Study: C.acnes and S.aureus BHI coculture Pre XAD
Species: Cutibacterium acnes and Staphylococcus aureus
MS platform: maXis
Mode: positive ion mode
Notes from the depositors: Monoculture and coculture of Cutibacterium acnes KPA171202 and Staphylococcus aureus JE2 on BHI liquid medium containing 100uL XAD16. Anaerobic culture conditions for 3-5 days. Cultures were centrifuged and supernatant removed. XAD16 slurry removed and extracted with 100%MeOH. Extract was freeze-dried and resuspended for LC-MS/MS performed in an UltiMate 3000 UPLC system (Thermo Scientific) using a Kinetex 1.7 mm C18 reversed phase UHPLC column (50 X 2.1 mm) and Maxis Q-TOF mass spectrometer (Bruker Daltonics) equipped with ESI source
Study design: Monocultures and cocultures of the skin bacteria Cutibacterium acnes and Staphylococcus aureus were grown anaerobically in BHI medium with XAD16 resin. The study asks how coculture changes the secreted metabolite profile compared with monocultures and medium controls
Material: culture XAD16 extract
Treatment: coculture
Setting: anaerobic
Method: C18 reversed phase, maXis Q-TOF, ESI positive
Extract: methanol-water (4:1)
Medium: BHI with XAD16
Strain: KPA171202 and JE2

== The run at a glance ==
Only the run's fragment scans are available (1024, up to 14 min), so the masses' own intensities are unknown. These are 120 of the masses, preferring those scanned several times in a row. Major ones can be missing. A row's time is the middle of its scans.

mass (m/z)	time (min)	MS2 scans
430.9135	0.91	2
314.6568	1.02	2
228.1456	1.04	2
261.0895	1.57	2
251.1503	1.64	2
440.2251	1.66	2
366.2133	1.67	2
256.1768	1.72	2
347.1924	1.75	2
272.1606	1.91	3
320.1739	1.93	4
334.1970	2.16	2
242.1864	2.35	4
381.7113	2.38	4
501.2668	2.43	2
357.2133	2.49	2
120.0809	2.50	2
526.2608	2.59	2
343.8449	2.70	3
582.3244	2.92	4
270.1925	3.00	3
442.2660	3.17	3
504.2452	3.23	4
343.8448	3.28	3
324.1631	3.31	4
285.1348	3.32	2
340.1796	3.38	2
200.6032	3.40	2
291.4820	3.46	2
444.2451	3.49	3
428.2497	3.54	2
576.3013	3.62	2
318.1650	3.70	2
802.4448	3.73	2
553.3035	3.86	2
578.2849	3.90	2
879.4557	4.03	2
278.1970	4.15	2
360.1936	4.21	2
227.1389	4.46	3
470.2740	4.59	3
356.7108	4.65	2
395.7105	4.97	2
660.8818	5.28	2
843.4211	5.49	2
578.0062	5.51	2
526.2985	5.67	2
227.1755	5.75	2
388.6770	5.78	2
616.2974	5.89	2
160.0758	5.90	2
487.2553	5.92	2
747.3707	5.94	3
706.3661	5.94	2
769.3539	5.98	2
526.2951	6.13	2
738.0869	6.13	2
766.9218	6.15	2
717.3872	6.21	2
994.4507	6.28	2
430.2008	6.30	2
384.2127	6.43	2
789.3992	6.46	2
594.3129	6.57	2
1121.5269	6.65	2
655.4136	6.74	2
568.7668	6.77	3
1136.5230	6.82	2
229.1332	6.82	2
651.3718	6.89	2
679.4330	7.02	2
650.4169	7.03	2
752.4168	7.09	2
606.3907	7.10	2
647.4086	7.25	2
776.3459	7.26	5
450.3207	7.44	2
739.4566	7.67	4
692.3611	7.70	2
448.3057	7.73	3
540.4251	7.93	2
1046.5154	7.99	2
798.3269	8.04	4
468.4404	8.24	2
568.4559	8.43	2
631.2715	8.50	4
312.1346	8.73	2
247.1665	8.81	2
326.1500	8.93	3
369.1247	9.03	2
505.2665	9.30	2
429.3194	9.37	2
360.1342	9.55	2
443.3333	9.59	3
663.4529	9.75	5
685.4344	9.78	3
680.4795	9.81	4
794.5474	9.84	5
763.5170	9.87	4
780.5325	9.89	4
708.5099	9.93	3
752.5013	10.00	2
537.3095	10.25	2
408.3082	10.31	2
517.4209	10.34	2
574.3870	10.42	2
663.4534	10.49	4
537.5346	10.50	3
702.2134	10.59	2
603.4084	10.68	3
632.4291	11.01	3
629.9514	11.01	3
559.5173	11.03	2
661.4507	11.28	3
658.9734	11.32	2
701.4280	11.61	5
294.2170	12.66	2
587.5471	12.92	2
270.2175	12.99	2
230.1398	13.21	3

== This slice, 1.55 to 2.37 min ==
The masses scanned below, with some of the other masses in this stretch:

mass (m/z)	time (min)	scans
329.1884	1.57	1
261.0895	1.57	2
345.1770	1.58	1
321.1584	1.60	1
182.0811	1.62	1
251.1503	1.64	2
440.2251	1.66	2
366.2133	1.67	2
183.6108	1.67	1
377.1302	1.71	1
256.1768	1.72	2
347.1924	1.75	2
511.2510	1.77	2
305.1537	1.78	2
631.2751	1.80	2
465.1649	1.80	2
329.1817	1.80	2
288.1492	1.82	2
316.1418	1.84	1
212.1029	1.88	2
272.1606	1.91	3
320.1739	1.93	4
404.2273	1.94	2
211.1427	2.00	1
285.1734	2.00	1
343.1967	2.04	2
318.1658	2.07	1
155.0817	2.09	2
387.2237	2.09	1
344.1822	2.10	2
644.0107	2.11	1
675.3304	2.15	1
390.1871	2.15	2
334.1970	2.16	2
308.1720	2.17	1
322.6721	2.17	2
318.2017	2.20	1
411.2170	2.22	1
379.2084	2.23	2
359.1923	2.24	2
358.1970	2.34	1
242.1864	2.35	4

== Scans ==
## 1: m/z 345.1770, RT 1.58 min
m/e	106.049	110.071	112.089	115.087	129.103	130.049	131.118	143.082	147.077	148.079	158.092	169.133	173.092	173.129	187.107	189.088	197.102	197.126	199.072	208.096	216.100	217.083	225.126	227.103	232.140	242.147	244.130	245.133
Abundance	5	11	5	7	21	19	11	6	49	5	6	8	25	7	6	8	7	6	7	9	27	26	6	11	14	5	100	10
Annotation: C14H25N4O6+; most likely C14H24N4O6 as [M+H]+. No structure assigned. Estimated probability 0.76.
Fragment ions:
- 244.130 C10H18N3O4+ loss of C4H7NO2
- 227.103 C10H15N2O4+ loss of C4H10N2O2
- 217.083 C8H13N2O5+ loss of C6H12N2O
- 208.096 C11H14NO3+ loss of C3H11N3O3
- 199.072 C8H11N2O4+ loss of C6H14N2O2
- 197.102 C7H17O6+ loss of C7H8N4
- 189.088 C7H13N2O4+ loss of C7H12N2O2
- 173.129 C8H17N2O2+ loss of C6H8N2O4
- 173.092 C7H13N2O3+ loss of C7H12N2O3
- 169.133 C9H17N2O+ loss of C5H8N2O5
- 158.092 C6H12N3O2+ loss of C8H13NO4
- 147.077 C5H11N2O3+ loss of C9H14N2O3
- 143.082 C6H11N2O2+
- 131.118 C6H15N2O+
- 130.049 C5H8NO3+
- 129.103 C6H13N2O+
- 115.087 C5H11N2O+
- 110.071 C5H8N3+
- 106.049 C3H8NO3+

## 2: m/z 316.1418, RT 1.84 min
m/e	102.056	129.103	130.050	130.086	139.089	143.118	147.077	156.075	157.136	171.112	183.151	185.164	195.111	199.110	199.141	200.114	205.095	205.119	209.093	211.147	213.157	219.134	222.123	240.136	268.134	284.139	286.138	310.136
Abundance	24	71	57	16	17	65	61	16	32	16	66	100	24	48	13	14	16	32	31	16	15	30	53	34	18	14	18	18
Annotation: Low-mass fragments fit 143.118 C7H15N2O+, 130.050 C5H8NO3+, 129.103 C6H13N2O+, 102.056 C4H8NO2+.

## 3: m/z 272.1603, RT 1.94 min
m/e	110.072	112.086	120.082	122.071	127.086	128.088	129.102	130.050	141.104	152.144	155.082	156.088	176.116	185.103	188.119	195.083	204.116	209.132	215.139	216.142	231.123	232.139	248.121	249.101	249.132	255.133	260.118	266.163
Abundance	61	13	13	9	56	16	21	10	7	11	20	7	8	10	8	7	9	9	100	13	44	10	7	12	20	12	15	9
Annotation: C12H22N3O4+; most likely C12H21N3O4 as [M+H]+. No structure assigned. Estimated probability 0.83.
Fragment ions:
- 215.139 C10H19N2O3+ loss of C2H3NO
- 188.119 C11H14N3+
- 155.082 C7H11N2O2+ loss of C5H11NO2
- 152.144 C10H18N+ loss of C2H4N2O4
- 130.050 C5H8NO3+ loss of C7H14N2O
- 129.102 C6H13N2O+ loss of C6H9NO3
- 127.086 C6H11N2O+ loss of C6H11NO3
- 122.071 C6H8N3+ loss of C6H14O4
- 120.082 C8H10N+ loss of C4H12N2O4
- 110.072 C5H8N3+ loss of C7H14O4
Structure candidates for C12H21N3O4 [M+H]+, most likely first:
- Gly-Pro-Val, CC(C)C(NC(=O)C1CCCN1C(=O)CN)C(=O)O (29%)
- none of these (71%)

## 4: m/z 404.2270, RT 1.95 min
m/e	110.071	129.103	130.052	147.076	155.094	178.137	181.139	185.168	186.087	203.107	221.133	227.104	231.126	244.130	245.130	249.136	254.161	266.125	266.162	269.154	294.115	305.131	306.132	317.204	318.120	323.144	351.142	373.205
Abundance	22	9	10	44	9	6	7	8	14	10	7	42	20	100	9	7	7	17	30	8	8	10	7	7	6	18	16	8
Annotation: Low-mass fragments fit 129.103 C6H13N2O+, 110.071 C5H8N3+.

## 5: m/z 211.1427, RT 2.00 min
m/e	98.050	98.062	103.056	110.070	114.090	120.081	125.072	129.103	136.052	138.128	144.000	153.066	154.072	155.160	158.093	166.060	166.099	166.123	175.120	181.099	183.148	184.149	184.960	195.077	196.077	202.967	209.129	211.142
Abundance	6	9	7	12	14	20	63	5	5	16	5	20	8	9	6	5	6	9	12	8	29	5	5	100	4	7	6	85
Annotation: Losses from the precursor: CO to 183.148. Low-mass fragments fit 166.123 C10H16NO+, 138.128 C9H16N+, 129.103 C6H13N2O+, 120.081 C8H10N+.

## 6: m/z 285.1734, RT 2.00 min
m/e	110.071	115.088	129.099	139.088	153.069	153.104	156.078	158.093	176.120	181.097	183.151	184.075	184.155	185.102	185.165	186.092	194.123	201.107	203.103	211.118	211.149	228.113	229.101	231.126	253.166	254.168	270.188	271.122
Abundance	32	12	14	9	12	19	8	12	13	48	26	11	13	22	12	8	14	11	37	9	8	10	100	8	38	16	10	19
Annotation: Low-mass fragments fit 115.088 C5H11N2O+, 110.071 C5H8N3+.

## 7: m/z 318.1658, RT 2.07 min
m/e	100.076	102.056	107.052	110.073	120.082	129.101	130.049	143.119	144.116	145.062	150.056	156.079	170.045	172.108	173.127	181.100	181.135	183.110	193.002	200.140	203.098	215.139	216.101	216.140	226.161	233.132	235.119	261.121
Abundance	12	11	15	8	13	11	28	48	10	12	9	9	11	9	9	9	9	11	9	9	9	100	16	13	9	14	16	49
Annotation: Ion formula probably C13H24N3O6+. Estimated probability 0.57.
Fragment ions:
- 215.139 C10H19N2O3+ loss of C3H5NO3
- 200.140 C9H18N3O2+ loss of C4H6O4
- 172.108 C7H14N3O2+ loss of C6H10O4
- 170.045 C7H8NO4+ loss of C6H16N2O2
- 150.056 C8H8NO2+
- 143.119 C7H15N2O+ loss of C6H9NO5
- 130.049 C5H8NO3+ loss of C8H16N2O3
- 120.082 C8H10N+ loss of C5H14N2O6
- 102.056 C4H8NO2+
- 100.076 C5H10NO+

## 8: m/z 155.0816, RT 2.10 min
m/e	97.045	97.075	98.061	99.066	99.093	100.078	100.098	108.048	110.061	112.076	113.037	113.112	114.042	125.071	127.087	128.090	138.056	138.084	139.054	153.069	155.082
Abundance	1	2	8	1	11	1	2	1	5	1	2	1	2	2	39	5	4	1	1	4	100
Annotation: Tentatively Cyclo-prolylglycine, O=C1NCC(=O)N2CCCC12 or a related isomer (C7H10N2O2, [M+H]+). A better scan would help confirm this. Estimated probability 0.63.
Fragment ions:
- 155.082 precursor
- 138.056 C7H8NO2+ loss of NH3
- 127.087 C6H11N2O+ loss of CO
- 125.071 C6H9N2O+ loss of CH2O
- 99.093 C5H11N2+ loss of C2O2

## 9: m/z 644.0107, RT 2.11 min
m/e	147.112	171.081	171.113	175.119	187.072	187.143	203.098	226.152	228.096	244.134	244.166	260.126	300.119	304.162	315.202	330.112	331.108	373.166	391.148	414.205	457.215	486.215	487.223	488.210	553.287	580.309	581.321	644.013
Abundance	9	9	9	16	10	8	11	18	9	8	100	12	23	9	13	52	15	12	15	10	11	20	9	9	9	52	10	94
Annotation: Low-mass fragments fit 147.112 C6H15N2O2+.

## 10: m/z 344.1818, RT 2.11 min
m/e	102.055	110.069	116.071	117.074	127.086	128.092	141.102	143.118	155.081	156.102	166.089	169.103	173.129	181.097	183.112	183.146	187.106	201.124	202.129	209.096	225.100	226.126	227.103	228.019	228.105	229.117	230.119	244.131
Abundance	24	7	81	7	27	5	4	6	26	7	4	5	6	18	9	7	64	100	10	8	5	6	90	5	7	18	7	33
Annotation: Ion formula probably C15H26N3O6+. Estimated probability 0.87.
Fragment ions:
- 229.117 C10H17N2O4+ loss of C5H9NO2
- 227.103 C10H15N2O4+ loss of C5H11NO2
- 201.124 C9H17N2O3+ loss of C6H9NO3
- 183.112 C9H15N2O2+ loss of C6H11NO4
- 181.097 C9H13N2O2+ loss of C6H13NO4
- 173.129 C8H17N2O2+ loss of C7H9NO4
- 156.102 C8H14NO2+ loss of C7H12N2O4
- 155.081 C7H11N2O2+ loss of C8H15NO4
- 143.118 C7H15N2O+
- 141.102 C7H13N2O+
- 127.086 C6H11N2O+
- 116.071 C5H10NO2+
- 102.055 C4H8NO2+

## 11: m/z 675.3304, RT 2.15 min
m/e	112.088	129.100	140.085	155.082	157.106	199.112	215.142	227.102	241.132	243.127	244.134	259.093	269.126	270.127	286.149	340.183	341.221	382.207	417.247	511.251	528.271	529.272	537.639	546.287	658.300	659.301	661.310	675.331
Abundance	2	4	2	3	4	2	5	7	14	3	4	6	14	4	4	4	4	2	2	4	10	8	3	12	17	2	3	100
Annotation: C27H47N8O12+; most likely C27H46N8O12 as [M+H]+. No structure assigned. Estimated probability 0.81.
Fragment ions:
- 675.331 precursor
- 546.287 C22H40N7O9+ loss of C5H7NO3
- 340.183 C11H26N5O7+
- 244.134 C15H18NO2+
- 243.127 C15H17NO2+•
- 199.112 C14H15O+
- 155.082 C7H11N2O2+
- 112.088 C5H10N3+
Structure candidates for C27H46N8O12 [M+H]+, most likely first:
- CC(C)CC(NC(=O)C(CCC(=O)O)NC(=O)C(N)CCCN=C(N)N)C(=O)NC(CCC(=O)O)C(=O)NC(CCC(=O)O)C(=O)O (16%)
- CCC(C)C(NC(=O)C(CCC(=O)O)NC(=O)C(N)CCCNC(=N)N)C(=O)NC(CCC(=O)O)C(=O)NC(CCC(=O)O)C(=O)O (in silico) (5%)
- none of these (79%)

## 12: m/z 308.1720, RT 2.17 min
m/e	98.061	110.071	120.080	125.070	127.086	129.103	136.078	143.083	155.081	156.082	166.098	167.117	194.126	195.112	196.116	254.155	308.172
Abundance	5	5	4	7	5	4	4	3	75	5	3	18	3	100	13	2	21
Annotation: Ion formula probably C13H26NO7+. The call may need more than this one scan. Much of the strong signal is not assigned to this ion.

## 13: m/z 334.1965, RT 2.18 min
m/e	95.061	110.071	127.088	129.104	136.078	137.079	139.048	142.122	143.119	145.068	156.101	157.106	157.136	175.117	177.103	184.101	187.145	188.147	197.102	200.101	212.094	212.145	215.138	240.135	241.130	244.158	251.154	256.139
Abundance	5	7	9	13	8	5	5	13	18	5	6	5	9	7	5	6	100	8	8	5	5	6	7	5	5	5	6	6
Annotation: C14H28N3O6+; most likely C14H27N3O6 as [M+H]+. No structure assigned. Estimated probability 0.93. Class: Polypeptides. A better scan would help confirm this.
Fragment ions:
- 240.135 C11H18N3O3+
- 215.138 C10H19N2O3+ loss of C4H9NO3
- 197.102 C7H17O6+ loss of C7H11N3
- 187.145 C9H19N2O2+ loss of C5H9NO4
- 177.103 C10H13N2O+
- 143.119 C7H15N2O+ loss of C7H13NO5
- 142.122 C8H16NO+ loss of C6H12N2O5
- 110.071 C5H8N3+
- 95.061 C5H7N2+
Structure candidates for C14H27N3O6 [M+H]+, most likely first:
- Leu-Thr-Thr, CC(C)CC(N)C(=O)NC(C(=O)NC(C(=O)O)C(C)O)C(C)O (9%)
- Ile-Thr-Thr, CCC(C)C(N)C(=O)NC(C(=O)NC(C(=O)O)C(C)O)C(C)O (3%)
- Thr-Ile-Thr, CCC(C)C(NC(=O)C(N)C(C)O)C(=O)NC(C(=O)O)C(C)O (3%)
- none of these (85%)

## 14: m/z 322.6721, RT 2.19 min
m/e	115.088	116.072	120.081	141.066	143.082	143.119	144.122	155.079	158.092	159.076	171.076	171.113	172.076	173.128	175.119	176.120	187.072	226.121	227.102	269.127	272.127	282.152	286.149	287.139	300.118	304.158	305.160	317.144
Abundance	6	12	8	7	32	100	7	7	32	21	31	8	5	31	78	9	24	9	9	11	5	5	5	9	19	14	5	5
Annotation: Low-mass fragments fit 120.081 C8H10N+.

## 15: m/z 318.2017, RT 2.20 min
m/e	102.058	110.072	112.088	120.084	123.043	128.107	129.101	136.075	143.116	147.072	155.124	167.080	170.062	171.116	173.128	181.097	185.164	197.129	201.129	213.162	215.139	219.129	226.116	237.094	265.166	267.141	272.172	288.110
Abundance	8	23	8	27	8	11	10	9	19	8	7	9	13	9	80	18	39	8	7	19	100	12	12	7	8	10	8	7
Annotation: C14H28N3O5+; most likely C14H27N3O5 as [M+H]+. No structure assigned. A better scan would help confirm this. Estimated probability 0.78.
Fragment ions:
- 215.139 C10H19N2O3+ loss of C4H9NO2
- 197.129 C10H17N2O2+ loss of C4H11NO3
- 173.128 C8H17N2O2+ loss of C6H11NO3
- 136.075 C8H10NO+
- 128.107 C7H14NO+ loss of C7H14N2O4
- 112.088 C5H10N3+
Structure candidates for C14H27N3O5 [M+H]+, most likely first:
- Ser-Leu-Val, CC(C)CC(NC(=O)C(N)CO)C(=O)NC(C(=O)O)C(C)C (17%)
- Thr-Val-Val, CC(C)C(NC(=O)C(NC(=O)C(N)C(C)O)C(C)C)C(=O)O (5%)
- Ser-Ile-Val, CCC(C)C(NC(=O)C(N)CO)C(=O)NC(C(=O)O)C(C)C (3%)
- none of these (75%)

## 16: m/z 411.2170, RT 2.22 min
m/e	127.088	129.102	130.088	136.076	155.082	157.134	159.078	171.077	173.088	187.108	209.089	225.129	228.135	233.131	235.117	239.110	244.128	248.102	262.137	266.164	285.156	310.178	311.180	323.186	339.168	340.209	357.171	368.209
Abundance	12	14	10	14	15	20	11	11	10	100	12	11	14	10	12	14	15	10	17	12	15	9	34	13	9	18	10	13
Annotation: Low-mass fragments fit 157.134 C8H17N2O+, 136.076 C8H10NO+.

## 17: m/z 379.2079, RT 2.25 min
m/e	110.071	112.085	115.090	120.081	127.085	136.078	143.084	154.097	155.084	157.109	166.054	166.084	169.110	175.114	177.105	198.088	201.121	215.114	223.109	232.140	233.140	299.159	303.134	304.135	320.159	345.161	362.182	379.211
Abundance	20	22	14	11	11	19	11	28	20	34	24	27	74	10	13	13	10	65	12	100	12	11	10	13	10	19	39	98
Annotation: Tentatively Arg-Gly-Phe, NC(N)=NCCCC(N)C(=O)NCC(=O)NC(Cc1ccccc1)C(=O)O or a related isomer (C17H26N6O4, [M+H]+). Estimated probability 0.70. Class: Polypeptides.
Fragment ions:
- 379.211 precursor
- 362.182 C17H24N5O4+ loss of NH3
- 299.159 C12H21N5O4+•
- 233.140 C12H17N4O+ loss of C5H10N2O3
- 232.140 C8H18N5O3+ loss of C9H9NO
- 223.109 C11H15N2O3+ loss of C6H12N4O
- 215.114 C8H15N4O3+ loss of C9H12N2O
- 157.109 C6H13N4O+
- 154.097 C7H12N3O+
- 120.081 C8H10N+
- 110.071 C5H8N3+

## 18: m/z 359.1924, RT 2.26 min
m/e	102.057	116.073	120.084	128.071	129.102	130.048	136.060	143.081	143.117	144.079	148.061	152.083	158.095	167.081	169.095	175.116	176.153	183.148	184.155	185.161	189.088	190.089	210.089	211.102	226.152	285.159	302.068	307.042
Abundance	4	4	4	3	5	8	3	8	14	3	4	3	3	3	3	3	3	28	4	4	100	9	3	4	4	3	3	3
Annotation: Ion formula probably C18H28N2NaO4+. A better scan would help confirm this. Estimated probability 0.76.
Fragment ions:
- 183.148 C10H19N2O+ loss of C8H9NaO3
- 148.061 C5H10NO4+
- 143.117 C7H15N2O+
- 143.081 C6H11N2O2+
- 130.048 C3H9NNaO3+
- 129.102 C6H13N2O+

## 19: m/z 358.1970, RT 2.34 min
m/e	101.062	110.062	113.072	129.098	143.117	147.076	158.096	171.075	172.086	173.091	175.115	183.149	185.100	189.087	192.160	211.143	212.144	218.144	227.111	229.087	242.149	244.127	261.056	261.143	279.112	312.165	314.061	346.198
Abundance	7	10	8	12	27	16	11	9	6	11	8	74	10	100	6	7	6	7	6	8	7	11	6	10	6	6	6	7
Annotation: Ion formula probably C16H28N3O6+. Estimated probability 0.83.
Fragment ions:
- 242.149 C11H20N3O3+ loss of C5H8O3
- 212.144 C15H18N+
- 211.143 C11H19N2O2+ loss of C5H9NO4
- 192.160 C9H22NO3+ loss of C7H6N2O3
- 189.087 C7H13N2O4+ loss of C9H15NO2
- 183.149 C10H19N2O+ loss of C6H9NO5
- 173.091 C7H13N2O3+ loss of C9H15NO3
- 158.096 C11H12N+
- 147.076 C5H11N2O3+
- 143.117 C7H15N2O+
- 113.072 C5H9N2O+
Structure candidates for C16H27N3O6 [M+H]+, most likely first:
- Pro-Ile-Glu, CCC(C)C(NC(=O)C1CCCN1)C(=O)NC(CCC(=O)O)C(=O)O (14%)
- CCC(C)C(NC(=O)C1CCCN1)C(=O)NC(CC(=O)O)C(=O)OC (in silico) (3%)
- CCC(C)C(NC(=O)C1CCCN1)C(=O)NC(CC(=O)OC)C(=O)O (in silico) (3%)
- none of these (80%)

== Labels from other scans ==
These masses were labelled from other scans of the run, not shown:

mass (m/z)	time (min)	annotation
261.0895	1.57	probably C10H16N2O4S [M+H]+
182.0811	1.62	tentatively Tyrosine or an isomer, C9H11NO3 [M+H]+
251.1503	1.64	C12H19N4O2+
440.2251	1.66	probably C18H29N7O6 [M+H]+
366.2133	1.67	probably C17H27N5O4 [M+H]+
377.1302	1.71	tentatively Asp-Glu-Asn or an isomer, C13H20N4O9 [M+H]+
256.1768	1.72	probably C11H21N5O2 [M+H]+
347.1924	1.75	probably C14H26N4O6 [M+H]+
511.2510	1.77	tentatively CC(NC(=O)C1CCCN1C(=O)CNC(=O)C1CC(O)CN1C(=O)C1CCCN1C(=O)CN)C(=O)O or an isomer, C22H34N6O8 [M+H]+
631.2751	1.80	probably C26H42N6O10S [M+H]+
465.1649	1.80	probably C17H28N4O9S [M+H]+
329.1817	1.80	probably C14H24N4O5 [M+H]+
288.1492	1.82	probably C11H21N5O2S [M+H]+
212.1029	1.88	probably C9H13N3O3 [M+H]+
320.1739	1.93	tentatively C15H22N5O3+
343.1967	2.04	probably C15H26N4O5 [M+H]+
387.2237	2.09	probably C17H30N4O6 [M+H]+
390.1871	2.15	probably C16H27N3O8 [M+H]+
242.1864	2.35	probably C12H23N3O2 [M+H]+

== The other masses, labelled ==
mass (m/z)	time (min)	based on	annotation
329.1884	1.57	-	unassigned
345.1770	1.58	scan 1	probably C14H24N4O6 [M+H]+
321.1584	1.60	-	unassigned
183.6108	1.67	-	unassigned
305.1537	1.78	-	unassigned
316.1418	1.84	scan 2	unassigned
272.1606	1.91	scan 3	probably C12H21N3O4 [M+H]+
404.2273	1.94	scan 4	unassigned
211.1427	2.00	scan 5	unassigned
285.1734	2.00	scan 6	unassigned
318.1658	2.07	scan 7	tentatively C13H24N3O6+
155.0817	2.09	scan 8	tentatively Cyclo-prolylglycine or an isomer, C7H10N2O2 [M+H]+
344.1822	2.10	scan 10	tentatively C15H26N3O6+
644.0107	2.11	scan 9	unassigned
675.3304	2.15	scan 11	probably C27H46N8O12 [M+H]+
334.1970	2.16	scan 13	probably C14H27N3O6 [M+H]+
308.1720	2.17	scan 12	tentatively C13H26NO7+ (the spectrum may be mixed)
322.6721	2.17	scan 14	unassigned
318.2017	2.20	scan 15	probably C14H27N3O5 [M+H]+
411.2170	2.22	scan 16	unassigned
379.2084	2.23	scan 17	tentatively Arg-Gly-Phe or an isomer, C17H26N6O4 [M+H]+
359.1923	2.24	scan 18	tentatively C18H28N2NaO4+
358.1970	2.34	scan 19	tentatively C16H28N3O6+